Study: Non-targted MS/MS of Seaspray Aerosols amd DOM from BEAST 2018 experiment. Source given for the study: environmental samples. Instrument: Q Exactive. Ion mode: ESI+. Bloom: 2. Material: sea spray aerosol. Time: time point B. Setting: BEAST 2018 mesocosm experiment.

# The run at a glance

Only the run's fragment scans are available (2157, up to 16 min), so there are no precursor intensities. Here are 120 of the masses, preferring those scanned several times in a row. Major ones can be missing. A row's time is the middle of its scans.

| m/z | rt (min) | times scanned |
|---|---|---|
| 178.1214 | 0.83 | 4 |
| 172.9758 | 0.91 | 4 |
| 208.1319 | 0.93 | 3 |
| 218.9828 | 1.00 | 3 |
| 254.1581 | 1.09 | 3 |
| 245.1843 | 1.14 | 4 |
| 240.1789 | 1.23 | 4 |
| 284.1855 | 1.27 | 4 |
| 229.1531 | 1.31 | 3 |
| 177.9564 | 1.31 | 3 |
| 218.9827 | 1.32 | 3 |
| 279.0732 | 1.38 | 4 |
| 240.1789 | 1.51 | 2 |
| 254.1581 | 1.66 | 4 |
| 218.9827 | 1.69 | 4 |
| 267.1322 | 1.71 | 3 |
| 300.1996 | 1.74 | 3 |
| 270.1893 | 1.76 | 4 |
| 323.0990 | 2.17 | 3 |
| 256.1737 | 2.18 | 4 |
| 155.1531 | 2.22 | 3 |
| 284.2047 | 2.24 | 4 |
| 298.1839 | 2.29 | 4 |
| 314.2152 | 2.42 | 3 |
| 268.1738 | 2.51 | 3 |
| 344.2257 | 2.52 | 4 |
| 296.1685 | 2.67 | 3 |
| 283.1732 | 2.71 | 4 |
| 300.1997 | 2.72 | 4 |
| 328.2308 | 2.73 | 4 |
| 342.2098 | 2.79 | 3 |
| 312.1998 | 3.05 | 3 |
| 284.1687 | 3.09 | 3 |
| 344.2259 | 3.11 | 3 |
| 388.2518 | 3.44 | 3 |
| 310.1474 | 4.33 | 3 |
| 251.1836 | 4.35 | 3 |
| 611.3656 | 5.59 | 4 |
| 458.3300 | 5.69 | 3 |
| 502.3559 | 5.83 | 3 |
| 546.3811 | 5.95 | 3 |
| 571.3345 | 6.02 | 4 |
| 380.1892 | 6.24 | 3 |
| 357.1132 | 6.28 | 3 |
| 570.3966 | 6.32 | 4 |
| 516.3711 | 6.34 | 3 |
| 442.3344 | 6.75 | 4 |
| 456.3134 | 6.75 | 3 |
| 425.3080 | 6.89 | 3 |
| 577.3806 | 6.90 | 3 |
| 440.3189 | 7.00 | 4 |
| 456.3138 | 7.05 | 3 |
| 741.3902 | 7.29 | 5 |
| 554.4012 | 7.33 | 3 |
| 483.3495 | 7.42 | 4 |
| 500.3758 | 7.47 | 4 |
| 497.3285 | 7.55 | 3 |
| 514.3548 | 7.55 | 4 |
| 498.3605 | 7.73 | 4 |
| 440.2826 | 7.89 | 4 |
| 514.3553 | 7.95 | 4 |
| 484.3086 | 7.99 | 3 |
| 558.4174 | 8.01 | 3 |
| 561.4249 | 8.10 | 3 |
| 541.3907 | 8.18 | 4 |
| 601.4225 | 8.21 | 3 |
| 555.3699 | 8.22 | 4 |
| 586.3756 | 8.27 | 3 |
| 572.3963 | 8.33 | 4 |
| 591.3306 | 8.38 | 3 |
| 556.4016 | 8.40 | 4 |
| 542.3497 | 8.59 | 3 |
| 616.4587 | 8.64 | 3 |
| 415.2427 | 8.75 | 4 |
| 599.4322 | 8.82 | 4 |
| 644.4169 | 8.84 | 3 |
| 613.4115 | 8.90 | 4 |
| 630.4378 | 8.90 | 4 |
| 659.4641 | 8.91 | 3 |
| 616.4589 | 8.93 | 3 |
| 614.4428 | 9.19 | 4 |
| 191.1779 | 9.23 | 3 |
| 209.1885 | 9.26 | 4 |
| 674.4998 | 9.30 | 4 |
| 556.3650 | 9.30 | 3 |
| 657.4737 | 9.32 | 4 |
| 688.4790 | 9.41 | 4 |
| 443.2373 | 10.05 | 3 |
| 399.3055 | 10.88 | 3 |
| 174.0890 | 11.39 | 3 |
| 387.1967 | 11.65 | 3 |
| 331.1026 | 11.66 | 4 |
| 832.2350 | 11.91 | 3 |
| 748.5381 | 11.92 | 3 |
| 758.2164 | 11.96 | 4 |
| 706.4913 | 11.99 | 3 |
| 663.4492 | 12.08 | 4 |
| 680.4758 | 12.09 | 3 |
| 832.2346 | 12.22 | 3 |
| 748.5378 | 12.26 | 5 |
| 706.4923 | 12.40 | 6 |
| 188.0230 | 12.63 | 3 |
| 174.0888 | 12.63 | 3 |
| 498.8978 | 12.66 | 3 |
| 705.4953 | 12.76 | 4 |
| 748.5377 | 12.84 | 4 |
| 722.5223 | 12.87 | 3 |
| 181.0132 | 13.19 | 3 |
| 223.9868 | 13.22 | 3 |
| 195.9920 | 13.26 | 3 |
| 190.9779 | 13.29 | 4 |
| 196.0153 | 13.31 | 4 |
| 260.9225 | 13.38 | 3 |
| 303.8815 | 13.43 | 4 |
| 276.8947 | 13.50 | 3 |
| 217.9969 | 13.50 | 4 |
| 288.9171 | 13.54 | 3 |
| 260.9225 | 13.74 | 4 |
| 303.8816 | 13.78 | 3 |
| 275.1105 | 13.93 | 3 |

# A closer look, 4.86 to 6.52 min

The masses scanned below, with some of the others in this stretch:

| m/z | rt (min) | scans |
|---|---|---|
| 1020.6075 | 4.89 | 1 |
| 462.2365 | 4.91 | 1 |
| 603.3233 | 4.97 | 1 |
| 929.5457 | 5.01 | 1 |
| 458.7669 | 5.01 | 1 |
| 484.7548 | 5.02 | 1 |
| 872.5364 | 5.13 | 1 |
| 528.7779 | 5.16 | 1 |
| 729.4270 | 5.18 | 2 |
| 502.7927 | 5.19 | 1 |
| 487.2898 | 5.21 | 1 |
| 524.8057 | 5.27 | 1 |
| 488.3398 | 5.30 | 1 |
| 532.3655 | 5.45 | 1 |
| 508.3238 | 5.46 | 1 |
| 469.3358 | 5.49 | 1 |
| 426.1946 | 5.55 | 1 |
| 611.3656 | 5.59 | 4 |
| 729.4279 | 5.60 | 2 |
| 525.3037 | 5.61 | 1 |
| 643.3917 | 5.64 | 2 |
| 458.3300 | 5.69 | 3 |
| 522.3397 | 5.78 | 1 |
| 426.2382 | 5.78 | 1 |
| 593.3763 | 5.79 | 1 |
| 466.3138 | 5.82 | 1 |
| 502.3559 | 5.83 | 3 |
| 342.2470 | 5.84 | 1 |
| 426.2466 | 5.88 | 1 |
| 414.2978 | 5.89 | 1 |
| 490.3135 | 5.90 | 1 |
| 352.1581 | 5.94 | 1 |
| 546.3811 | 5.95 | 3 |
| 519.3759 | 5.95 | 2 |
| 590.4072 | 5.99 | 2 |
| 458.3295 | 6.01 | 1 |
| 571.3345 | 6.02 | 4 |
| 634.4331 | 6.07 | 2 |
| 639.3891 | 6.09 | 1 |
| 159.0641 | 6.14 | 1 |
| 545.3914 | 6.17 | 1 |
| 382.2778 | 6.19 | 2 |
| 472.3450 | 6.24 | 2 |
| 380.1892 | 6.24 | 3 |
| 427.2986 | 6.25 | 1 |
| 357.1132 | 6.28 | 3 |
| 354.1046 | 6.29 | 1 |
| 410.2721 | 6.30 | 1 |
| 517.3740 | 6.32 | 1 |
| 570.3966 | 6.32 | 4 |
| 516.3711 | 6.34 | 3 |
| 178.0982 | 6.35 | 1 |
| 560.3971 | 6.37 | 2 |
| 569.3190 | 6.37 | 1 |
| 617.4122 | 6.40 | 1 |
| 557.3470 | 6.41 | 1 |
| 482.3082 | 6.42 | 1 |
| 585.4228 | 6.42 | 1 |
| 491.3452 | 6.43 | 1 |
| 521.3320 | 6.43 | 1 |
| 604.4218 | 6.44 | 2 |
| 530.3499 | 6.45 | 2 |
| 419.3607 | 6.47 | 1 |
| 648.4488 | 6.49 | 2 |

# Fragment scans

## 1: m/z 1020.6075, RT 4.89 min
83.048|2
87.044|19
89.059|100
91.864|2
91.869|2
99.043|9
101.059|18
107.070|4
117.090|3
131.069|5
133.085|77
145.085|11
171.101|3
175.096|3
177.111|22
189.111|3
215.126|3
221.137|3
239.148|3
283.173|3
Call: Small ions: 145.085 C7H13O3+, 133.085 C6H13O3+, 131.069 C6H11O3+, 101.059 C5H9O2+, 99.043 C5H7O2+, 89.059 C4H9O2+, 87.044 C4H7O2+. Possible markers: 133.085 (polyethylene glycol unit), 89.059 (polyethylene glycol unit).

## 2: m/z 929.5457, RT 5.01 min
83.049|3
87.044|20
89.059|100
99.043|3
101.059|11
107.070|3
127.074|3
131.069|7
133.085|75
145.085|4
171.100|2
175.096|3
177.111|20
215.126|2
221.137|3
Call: Best ion formula, uncertain: C41H85O22+. Estimated probability 0.61.
Peak assignments: 177.111 = C8H17O4+; 145.085 = C7H13O3+; 133.085 = C6H13O3+; 131.069 = C6H11O3+; 101.059 = C5H9O2+; 89.059 = C4H9O2+; 87.044 = C4H7O2+

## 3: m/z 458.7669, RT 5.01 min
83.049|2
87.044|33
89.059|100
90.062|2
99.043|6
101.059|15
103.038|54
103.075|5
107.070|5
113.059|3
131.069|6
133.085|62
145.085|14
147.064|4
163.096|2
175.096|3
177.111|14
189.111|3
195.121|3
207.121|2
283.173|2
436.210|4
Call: Small ions: 145.085 C7H13O3+, 133.085 C6H13O3+, 131.069 C6H11O3+, 103.038 C4H7O3+, 101.059 C5H9O2+, 99.043 C5H7O2+, 89.059 C4H9O2+, 87.044 C4H7O2+. Possible markers: 133.085 (polyethylene glycol unit), 89.059 (polyethylene glycol unit).

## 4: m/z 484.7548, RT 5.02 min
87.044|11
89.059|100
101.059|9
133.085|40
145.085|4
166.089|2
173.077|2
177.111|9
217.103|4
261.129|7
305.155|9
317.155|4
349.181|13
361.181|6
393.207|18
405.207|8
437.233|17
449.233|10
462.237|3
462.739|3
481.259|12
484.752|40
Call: Small ions: 133.085 C6H13O3+, 101.059 C5H9O2+, 89.059 C4H9O2+, 87.044 C4H7O2+. Possible markers: 133.085 (polyethylene glycol unit), 89.059 (polyethylene glycol unit).

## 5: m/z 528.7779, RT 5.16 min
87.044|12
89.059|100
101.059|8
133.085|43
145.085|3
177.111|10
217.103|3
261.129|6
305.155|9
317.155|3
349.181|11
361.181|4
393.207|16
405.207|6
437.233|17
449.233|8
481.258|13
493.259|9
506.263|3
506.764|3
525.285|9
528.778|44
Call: Small ions: 133.085 C6H13O3+, 101.059 C5H9O2+, 89.059 C4H9O2+, 87.044 C4H7O2+. Possible markers: 133.085 (polyethylene glycol unit), 89.059 (polyethylene glycol unit).

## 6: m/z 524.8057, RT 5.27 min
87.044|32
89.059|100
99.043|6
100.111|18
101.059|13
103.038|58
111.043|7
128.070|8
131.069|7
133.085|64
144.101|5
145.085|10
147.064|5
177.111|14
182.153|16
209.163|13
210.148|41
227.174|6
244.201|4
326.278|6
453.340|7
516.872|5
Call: Small ions: 145.085 C7H13O3+, 133.085 C6H13O3+, 131.069 C6H11O3+, 128.070 C6H10NO2+, 111.043 C6H7O2+, 103.038 C4H7O3+, 101.059 C5H9O2+, 100.111 C6H14N+, 99.043 C5H7O2+, 89.059 C4H9O2+, 87.044 C4H7O2+. Possible markers: 133.085 (polyethylene glycol unit), 89.059 (polyethylene glycol unit).

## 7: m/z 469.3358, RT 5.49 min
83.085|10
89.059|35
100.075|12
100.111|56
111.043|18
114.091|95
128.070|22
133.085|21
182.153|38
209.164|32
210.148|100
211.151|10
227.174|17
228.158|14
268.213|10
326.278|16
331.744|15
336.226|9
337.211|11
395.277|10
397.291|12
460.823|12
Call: Likely formula C24H44N4O5 ([M+H]+, ion C24H45N4O5+). Estimated probability 0.79.
Peak assignments: 337.211 = C18H29N2O4+; 336.226 = C18H30N3O3+; 326.278 = C18H36N3O2+; 228.158 = C12H22NO3+; 227.174 = C12H23N2O2+; 210.148 = C12H20NO2+; 209.164 = C12H21N2O+; 182.153 = C11H20NO+; 128.070 = C6H10NO2+; 114.091 = C6H12NO+; 111.043 = C6H7O2+; 100.111 = C6H14N+; 100.075 = C5H10NO+; 83.085 = C6H11+

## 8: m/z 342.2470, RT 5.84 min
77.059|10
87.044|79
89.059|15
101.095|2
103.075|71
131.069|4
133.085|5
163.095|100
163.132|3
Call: Small ions: 103.075 C5H11O2+, 89.059 C4H9O2+, 87.044 C4H7O2+, 77.059 C3H9O2+.

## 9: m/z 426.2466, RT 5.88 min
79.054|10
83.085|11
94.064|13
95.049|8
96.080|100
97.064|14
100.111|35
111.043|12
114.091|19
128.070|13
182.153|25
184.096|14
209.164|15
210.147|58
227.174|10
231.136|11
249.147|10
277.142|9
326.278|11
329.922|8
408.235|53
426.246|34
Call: Best ion formula, uncertain: C22H36NO7+. A better scan would help confirm this. Estimated probability 0.84.
Peak assignments: 426.246 = C22H36NO7+ (precursor); 408.235 = C22H34NO6+; 277.142 = C16H21O4+; 249.147 = C15H21O3+; 231.136 = C15H19O2+; 210.147 = C12H20NO2+; 184.096 = C9H14NO3+; 182.153 = C11H20NO+; 128.070 = C6H10NO2+; 114.091 = C6H12NO+; 111.043 = C6H7O2+; 100.111 = C6H14N+; 97.064 = C6H9O+; 96.080 = C6H10N+; 95.049 = C6H7O+; 94.064 = C6H8N+; 83.085 = C6H11+; 79.054 = C6H7+

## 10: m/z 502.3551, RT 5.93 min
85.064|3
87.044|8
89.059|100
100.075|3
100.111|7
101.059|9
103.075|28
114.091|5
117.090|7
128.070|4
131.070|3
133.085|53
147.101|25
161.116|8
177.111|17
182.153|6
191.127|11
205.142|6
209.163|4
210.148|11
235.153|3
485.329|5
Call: Likely formula C23H48O10 ([M+NH4]+, ion C23H52NO10+). Estimated probability 0.84. Likely class: Organooxygen compounds.
Peak assignments: 485.329 = C23H49O10+; 210.148 = C12H20NO2+; 205.142 = C10H21O4+; 191.127 = C9H19O4+; 182.153 = C11H20NO+; 177.111 = C8H17O4+; 161.116 = C8H17O3+; 147.101 = C7H15O3+; 133.085 = C6H13O3+; 117.090 = C6H13O2+; 103.075 = C5H11O2+; 101.059 = C5H9O2+; 89.059 = C4H9O2+; 87.044 = C4H7O2+
Possible structures for C23H48O10 [M+NH4]+ (probability): CC(CO)OCC(C)OCC(C)OCC(C)OCC(C)OCCOCCOCCOCCO (in silico) 0.09; CC(O)COC(C)COC(C)COC(C)COC(C)COCCOCCOCCOCCO (in silico) 0.08; something else 0.83

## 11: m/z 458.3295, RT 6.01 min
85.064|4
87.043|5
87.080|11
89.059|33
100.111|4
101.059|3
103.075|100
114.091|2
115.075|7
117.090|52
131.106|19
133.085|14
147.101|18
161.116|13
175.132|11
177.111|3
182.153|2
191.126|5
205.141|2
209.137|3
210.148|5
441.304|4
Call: Likely formula C21H44O9 ([M+NH4]+, ion C21H48NO9+). Estimated probability 0.88. Likely class: Organooxygen compounds.
Peak assignments: 210.148 = C12H20NO2+; 191.126 = C9H19O4+; 175.132 = C9H19O3+; 161.116 = C8H17O3+; 147.101 = C7H15O3+; 133.085 = C6H13O3+; 131.106 = C7H15O2+; 117.090 = C6H13O2+; 115.075 = C6H11O2+; 103.075 = C5H11O2+; 89.059 = C4H9O2+; 87.080 = C5H11O+; 87.043 = C4H7O2+

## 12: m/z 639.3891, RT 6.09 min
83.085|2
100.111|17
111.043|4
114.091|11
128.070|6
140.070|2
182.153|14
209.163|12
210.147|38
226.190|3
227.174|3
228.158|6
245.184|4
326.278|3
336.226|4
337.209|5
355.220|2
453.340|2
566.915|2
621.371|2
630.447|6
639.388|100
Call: Best ion formula, uncertain: C29H60NaO13+. This ion alone may not settle the call.

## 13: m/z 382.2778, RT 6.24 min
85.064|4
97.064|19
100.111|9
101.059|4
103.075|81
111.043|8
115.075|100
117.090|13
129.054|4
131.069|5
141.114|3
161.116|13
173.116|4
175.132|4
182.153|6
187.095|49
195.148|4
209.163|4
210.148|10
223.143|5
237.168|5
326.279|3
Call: Likely formula C18H36O7 ([M+NH4]+, ion C18H40NO7+). Estimated probability 0.89. Likely class: Organooxygen compounds. A better scan would help confirm this.
Peak assignments: 237.168 = C11H25O5+; 210.148 = C12H20NO2+; 187.095 = C9H15O4+; 182.153 = C11H20NO+; 175.132 = C9H19O3+; 173.116 = C9H17O3+; 161.116 = C8H17O3+; 131.069 = C6H11O3+; 129.054 = C6H9O3+; 117.090 = C6H13O2+; 115.075 = C6H11O2+; 111.043 = C6H7O2+; 103.075 = C5H11O2+; 97.064 = C6H9O+; 85.064 = C5H9O+

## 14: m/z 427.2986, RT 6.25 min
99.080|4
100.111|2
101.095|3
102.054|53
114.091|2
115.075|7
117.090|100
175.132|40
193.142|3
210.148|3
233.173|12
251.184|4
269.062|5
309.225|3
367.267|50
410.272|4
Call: Best ion formula, uncertain: C19H43N2O8+. This ion alone may not settle the call. Estimated probability 0.81.
Peak assignments: 367.267 = C18H39O7+; 251.184 = C12H27O5+; 233.173 = C12H25O4+; 175.132 = C9H19O3+; 117.090 = C6H13O2+; 115.075 = C6H11O2+; 102.054 = C4H8NO2+; 99.080 = C6H11O+

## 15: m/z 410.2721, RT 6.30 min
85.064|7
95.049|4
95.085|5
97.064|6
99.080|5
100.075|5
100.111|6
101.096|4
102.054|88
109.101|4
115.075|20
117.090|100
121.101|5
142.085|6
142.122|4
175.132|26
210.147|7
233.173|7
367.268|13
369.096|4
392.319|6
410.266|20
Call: Likely formula C19H39NO8 ([M+H]+, ion C19H40NO8+). Estimated probability 0.81. Likely class: Carboxylic acids and derivatives.
Peak assignments: 367.268 = C18H39O7+; 233.173 = C12H25O4+; 210.147 = C12H20NO2+; 175.132 = C9H19O3+; 142.122 = C8H16NO+; 142.085 = C7H12NO2+; 121.101 = C9H13+; 117.090 = C6H13O2+; 115.075 = C6H11O2+; 109.101 = C8H13+; 102.054 = C4H8NO2+; 101.096 = C6H13O+; 100.111 = C6H14N+; 100.075 = C5H10NO+; 99.080 = C6H11O+; 97.064 = C6H9O+; 95.085 = C7H11+; 95.049 = C6H7O+; 85.064 = C5H9O+
Possible structures for C19H39NO8 [M+H]+ (probability): CC(CO)OCC(C)OCC(C)OCC(C)OCC(C)OCC(C)OC(N)=O (in silico) 0.10; CC(O)COC(C)COC(C)COC(C)COC(C)COC(C)COC(N)=O (in silico) 0.04; something else 0.86

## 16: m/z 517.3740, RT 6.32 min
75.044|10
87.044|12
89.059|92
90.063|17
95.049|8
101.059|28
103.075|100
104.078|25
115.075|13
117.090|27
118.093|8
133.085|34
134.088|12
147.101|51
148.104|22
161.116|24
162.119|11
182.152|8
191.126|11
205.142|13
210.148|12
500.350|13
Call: Likely formula C24H50O10 ([M+NH4]+, ion C24H54NO10+). Estimated probability 0.90. Likely class: Organooxygen compounds. The selected precursor is its M+1 isotope peak.

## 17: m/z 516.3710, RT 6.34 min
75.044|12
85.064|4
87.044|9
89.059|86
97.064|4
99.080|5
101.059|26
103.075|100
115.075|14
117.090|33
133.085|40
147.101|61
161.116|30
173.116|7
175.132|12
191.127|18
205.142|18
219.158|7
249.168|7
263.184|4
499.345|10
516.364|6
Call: Likely formula C24H50O10 ([M+NH4]+, ion C24H54NO10+). Estimated probability 0.99. Likely class: Organooxygen compounds.
Peak assignments: 499.345 = C24H51O10+; 249.168 = C12H25O5+; 219.158 = C11H23O4+; 205.142 = C10H21O4+; 191.127 = C9H19O4+; 175.132 = C9H19O3+; 173.116 = C9H17O3+; 161.116 = C8H17O3+; 147.101 = C7H15O3+; 133.085 = C6H13O3+; 117.090 = C6H13O2+; 115.075 = C6H11O2+; 103.075 = C5H11O2+; 101.059 = C5H9O2+; 99.080 = C6H11O+; 97.064 = C6H9O+; 89.059 = C4H9O2+; 87.044 = C4H7O2+; 75.044 = C3H7O2+

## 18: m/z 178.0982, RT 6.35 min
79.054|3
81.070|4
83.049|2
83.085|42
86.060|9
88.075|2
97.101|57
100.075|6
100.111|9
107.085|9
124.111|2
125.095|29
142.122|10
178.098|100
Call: [M+H]+ of C8H16ClNO; best candidate, uncertain: 8-chlorooctanamide, NC(=O)CCCCCCCCl. Estimated probability 0.64. Likely class: Fatty Acyls.
Peak assignments: 178.098 = C8H17ClNO+ (precursor); 142.122 = C8H16NO+; 100.111 = C6H14N+; 100.075 = C5H10NO+; 97.101 = C7H13+; 86.060 = C4H8NO+; 83.085 = C6H11+; 81.070 = C6H9+; 79.054 = C6H7+
Possible structures for C8H16ClNO [M+H]+ (probability): 8-chlorooctanamide, NC(=O)CCCCCCCCl 0.64; something else 0.36

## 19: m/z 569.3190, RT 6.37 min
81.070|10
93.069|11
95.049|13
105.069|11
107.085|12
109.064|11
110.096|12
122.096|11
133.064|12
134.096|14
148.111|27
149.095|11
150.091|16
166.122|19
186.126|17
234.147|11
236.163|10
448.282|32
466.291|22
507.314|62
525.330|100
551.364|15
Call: Best ion formula, uncertain: C32H45N2O7+. Estimated probability 0.61.
Peak assignments: 525.330 = C31H45N2O5+; 466.291 = C29H40NO4+; 448.282 = C29H38NO3+; 236.163 = C14H22NO2+; 234.147 = C14H20NO2+; 186.126 = C13H16N+; 166.122 = C10H16NO+; 150.091 = C9H12NO+; 149.095 = C10H13O+; 148.111 = C10H14N+; 134.096 = C9H12N+; 133.064 = C9H9O+; 122.096 = C8H12N+; 110.096 = C7H12N+; 109.064 = C7H9O+; 107.085 = C8H11+; 105.069 = C8H9+; 95.049 = C6H7O+; 93.069 = C7H9+; 81.070 = C6H9+

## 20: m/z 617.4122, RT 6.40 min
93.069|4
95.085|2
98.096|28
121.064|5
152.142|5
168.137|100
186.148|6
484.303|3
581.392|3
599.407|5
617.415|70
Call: Ranked ion formulas (unconfirmed): C35H57N2O7+, score 0.54. Assuming C35H57N2O7+: assigned ions: 186.148 C10H20NO2+, 168.137 C10H18NO+, 152.142 C10H18N+, 121.064 C8H9O+, 98.096 C6H12N+.

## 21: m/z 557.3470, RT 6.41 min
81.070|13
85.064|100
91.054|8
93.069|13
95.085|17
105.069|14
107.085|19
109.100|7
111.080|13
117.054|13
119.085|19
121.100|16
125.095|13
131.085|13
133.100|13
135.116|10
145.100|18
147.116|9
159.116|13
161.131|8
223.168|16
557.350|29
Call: Ranked ion formulas (unconfirmed): C30H53O7S+, score 0.28. Small ions: 161.131 C12H17+, 159.116 C12H15+, 147.116 C11H15+, 145.100 C11H13+, 135.116 C10H15+, 133.100 C10H13+, 131.085 C10H11+, 125.095 C8H13O+, 121.100 C9H13+, 119.085 C9H11+, 117.054 C5H9O3+, 111.080 C7H11O+, 109.100 C8H13+, 107.085 C8H11+, 105.069 C8H9+, 95.085 C7H11+, 93.069 C7H9+, 91.054 C7H7+, 85.064 C5H9O+, 81.070 C6H9+.

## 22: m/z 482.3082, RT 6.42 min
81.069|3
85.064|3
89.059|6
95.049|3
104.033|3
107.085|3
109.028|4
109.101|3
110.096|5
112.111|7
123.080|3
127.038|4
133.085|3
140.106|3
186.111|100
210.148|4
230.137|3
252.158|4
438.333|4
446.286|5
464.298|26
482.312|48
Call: The ion is C26H44NO7+. Estimated probability 0.99.
Peak assignments: 482.312 = C26H44NO7+ (precursor); 464.298 = C26H42NO6+; 446.286 = C26H40NO5+; 252.158 = C14H22NO3+; 186.111 = C9H16NO3+; 112.111 = C7H14N+; 110.096 = C7H12N+; 109.028 = C6H5O2+

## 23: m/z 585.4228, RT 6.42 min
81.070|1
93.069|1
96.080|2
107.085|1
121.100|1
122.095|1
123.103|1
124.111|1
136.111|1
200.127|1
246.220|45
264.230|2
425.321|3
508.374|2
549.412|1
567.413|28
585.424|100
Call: The ion is C35H57N2O5+. Estimated probability 0.99.
Peak assignments: 585.424 = C35H57N2O5+ (precursor); 567.413 = C35H55N2O4+; 246.220 = C17H28N+; 96.080 = C6H10N+

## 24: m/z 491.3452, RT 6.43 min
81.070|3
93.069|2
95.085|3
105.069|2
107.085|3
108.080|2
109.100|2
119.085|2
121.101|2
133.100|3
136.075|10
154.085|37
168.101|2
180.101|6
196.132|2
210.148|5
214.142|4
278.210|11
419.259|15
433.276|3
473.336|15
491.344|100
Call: Losses from the precursor: H2O to 473.336. Small ions: 168.101 C9H14NO2+, 154.085 C8H12NO2+, 136.075 C8H10NO+, 133.100 C10H13+, 121.101 C9H13+, 119.085 C9H11+, 109.100 C8H13+, 108.080 C7H10N+, 107.085 C8H11+, 105.069 C8H9+, 95.085 C7H11+, 93.069 C7H9+, 81.070 C6H9+. Possible markers: 136.075 (tyrosine immonium).

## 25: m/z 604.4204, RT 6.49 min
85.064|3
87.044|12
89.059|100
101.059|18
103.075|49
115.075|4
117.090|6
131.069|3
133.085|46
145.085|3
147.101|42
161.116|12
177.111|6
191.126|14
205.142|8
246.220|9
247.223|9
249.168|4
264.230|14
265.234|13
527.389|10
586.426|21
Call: Likely formula C28H58O12 ([M+NH4]+, ion C28H62NO12+). Estimated probability 0.92. Likely class: Organooxygen compounds.
Peak assignments: 264.230 = C17H30NO+; 246.220 = C17H28N+; 205.142 = C10H21O4+; 191.126 = C9H19O4+; 177.111 = C8H17O4+; 161.116 = C8H17O3+; 147.101 = C7H15O3+; 133.085 = C6H13O3+; 117.090 = C6H13O2+; 103.075 = C5H11O2+; 101.059 = C5H9O2+; 89.059 = C4H9O2+; 87.044 = C4H7O2+

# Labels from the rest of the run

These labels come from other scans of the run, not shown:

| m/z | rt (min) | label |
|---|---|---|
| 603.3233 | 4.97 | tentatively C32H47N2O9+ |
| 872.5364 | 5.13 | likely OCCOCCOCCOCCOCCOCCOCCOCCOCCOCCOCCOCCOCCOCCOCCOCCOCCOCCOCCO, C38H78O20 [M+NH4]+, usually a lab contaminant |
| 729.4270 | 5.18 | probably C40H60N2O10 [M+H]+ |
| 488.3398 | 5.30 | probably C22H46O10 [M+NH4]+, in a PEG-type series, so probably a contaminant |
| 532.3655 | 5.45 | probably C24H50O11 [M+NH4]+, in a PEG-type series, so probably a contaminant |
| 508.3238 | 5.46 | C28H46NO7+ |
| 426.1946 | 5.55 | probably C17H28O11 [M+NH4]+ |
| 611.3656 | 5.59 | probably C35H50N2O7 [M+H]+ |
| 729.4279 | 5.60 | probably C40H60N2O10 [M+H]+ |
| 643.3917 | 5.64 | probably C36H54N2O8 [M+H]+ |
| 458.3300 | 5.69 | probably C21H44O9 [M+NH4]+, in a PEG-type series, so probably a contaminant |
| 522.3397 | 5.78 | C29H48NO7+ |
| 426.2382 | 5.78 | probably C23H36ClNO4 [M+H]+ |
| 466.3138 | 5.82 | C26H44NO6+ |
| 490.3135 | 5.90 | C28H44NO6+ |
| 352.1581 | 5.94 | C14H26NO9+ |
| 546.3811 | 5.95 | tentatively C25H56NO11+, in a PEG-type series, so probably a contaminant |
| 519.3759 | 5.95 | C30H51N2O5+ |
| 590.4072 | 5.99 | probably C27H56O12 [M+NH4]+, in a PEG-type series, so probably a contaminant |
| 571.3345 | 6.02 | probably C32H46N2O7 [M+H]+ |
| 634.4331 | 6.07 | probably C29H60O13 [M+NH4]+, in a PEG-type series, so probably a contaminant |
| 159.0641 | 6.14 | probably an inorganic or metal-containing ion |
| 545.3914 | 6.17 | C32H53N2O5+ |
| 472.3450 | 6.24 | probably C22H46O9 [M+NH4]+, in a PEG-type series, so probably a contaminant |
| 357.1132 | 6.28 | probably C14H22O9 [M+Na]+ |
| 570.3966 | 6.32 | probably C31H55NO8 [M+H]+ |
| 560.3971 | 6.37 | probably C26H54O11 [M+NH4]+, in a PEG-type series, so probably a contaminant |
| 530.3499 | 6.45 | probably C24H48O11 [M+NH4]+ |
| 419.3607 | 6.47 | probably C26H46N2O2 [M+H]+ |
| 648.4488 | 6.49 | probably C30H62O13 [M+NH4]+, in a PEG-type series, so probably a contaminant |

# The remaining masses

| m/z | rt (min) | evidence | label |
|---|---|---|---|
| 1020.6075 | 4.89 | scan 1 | no label |
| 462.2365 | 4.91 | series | likely a PEG-type polymer or detergent, in a series 44.026 Da apart in neutral mass |
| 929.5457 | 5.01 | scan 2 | tentatively C41H85O22+ |
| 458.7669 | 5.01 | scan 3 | no label |
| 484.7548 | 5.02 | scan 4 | no label |
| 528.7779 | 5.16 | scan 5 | no label |
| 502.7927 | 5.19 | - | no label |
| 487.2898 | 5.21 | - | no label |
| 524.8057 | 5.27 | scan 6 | no label |
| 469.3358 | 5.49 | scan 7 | probably C24H44N4O5 [M+H]+ |
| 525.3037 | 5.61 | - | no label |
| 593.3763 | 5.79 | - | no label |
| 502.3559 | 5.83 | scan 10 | probably C23H48O10 [M+NH4]+, in a PEG-type series, so probably a contaminant |
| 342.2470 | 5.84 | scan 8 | no label |
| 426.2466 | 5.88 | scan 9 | tentatively C22H36NO7+ |
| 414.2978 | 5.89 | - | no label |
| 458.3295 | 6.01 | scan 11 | probably C21H44O9 [M+NH4]+, in a PEG-type series, so probably a contaminant |
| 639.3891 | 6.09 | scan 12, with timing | probably [M+Na]+ of the molecule that gives 634.4331 (C29H60O13), in a PEG-type series, so probably a contaminant |
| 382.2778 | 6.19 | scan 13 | probably C18H36O7 [M+NH4]+ |
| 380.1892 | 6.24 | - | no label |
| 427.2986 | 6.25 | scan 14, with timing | probably [M+NH4]+ of the molecule that gives 410.2721 (C19H39NO8) |
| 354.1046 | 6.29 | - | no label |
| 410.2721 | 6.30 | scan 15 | probably C19H39NO8 [M+H]+ |
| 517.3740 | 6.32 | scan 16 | perhaps an isotope peak of C24H54NO10+ |
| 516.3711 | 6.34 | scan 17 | probably C24H50O10 [M+NH4]+, in a PEG-type series, so probably a contaminant |
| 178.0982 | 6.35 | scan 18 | tentatively 8-chlorooctanamide, C8H16ClNO [M+H]+ |
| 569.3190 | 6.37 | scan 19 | tentatively C32H45N2O7+ |
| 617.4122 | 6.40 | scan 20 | no label |
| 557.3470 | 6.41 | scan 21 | no label |
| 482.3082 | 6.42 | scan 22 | C26H44NO7+ |
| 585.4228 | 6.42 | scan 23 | C35H57N2O5+ |
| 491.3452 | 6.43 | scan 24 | no label |
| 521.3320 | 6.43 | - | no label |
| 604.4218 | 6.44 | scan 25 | probably C28H58O12 [M+NH4]+, in a PEG-type series, so probably a contaminant |

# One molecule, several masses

- At 6.07 min, 2 masses probably come from one molecule, C29H60O13, in a PEG-type series, so probably a contaminant: 634.4331 [M+NH4]+ and 639.3891 [M+Na]+.
- At 6.30 min, 2 masses probably come from one molecule, C19H39NO8: 410.2721 [M+H]+ and 427.2986 [M+NH4]+.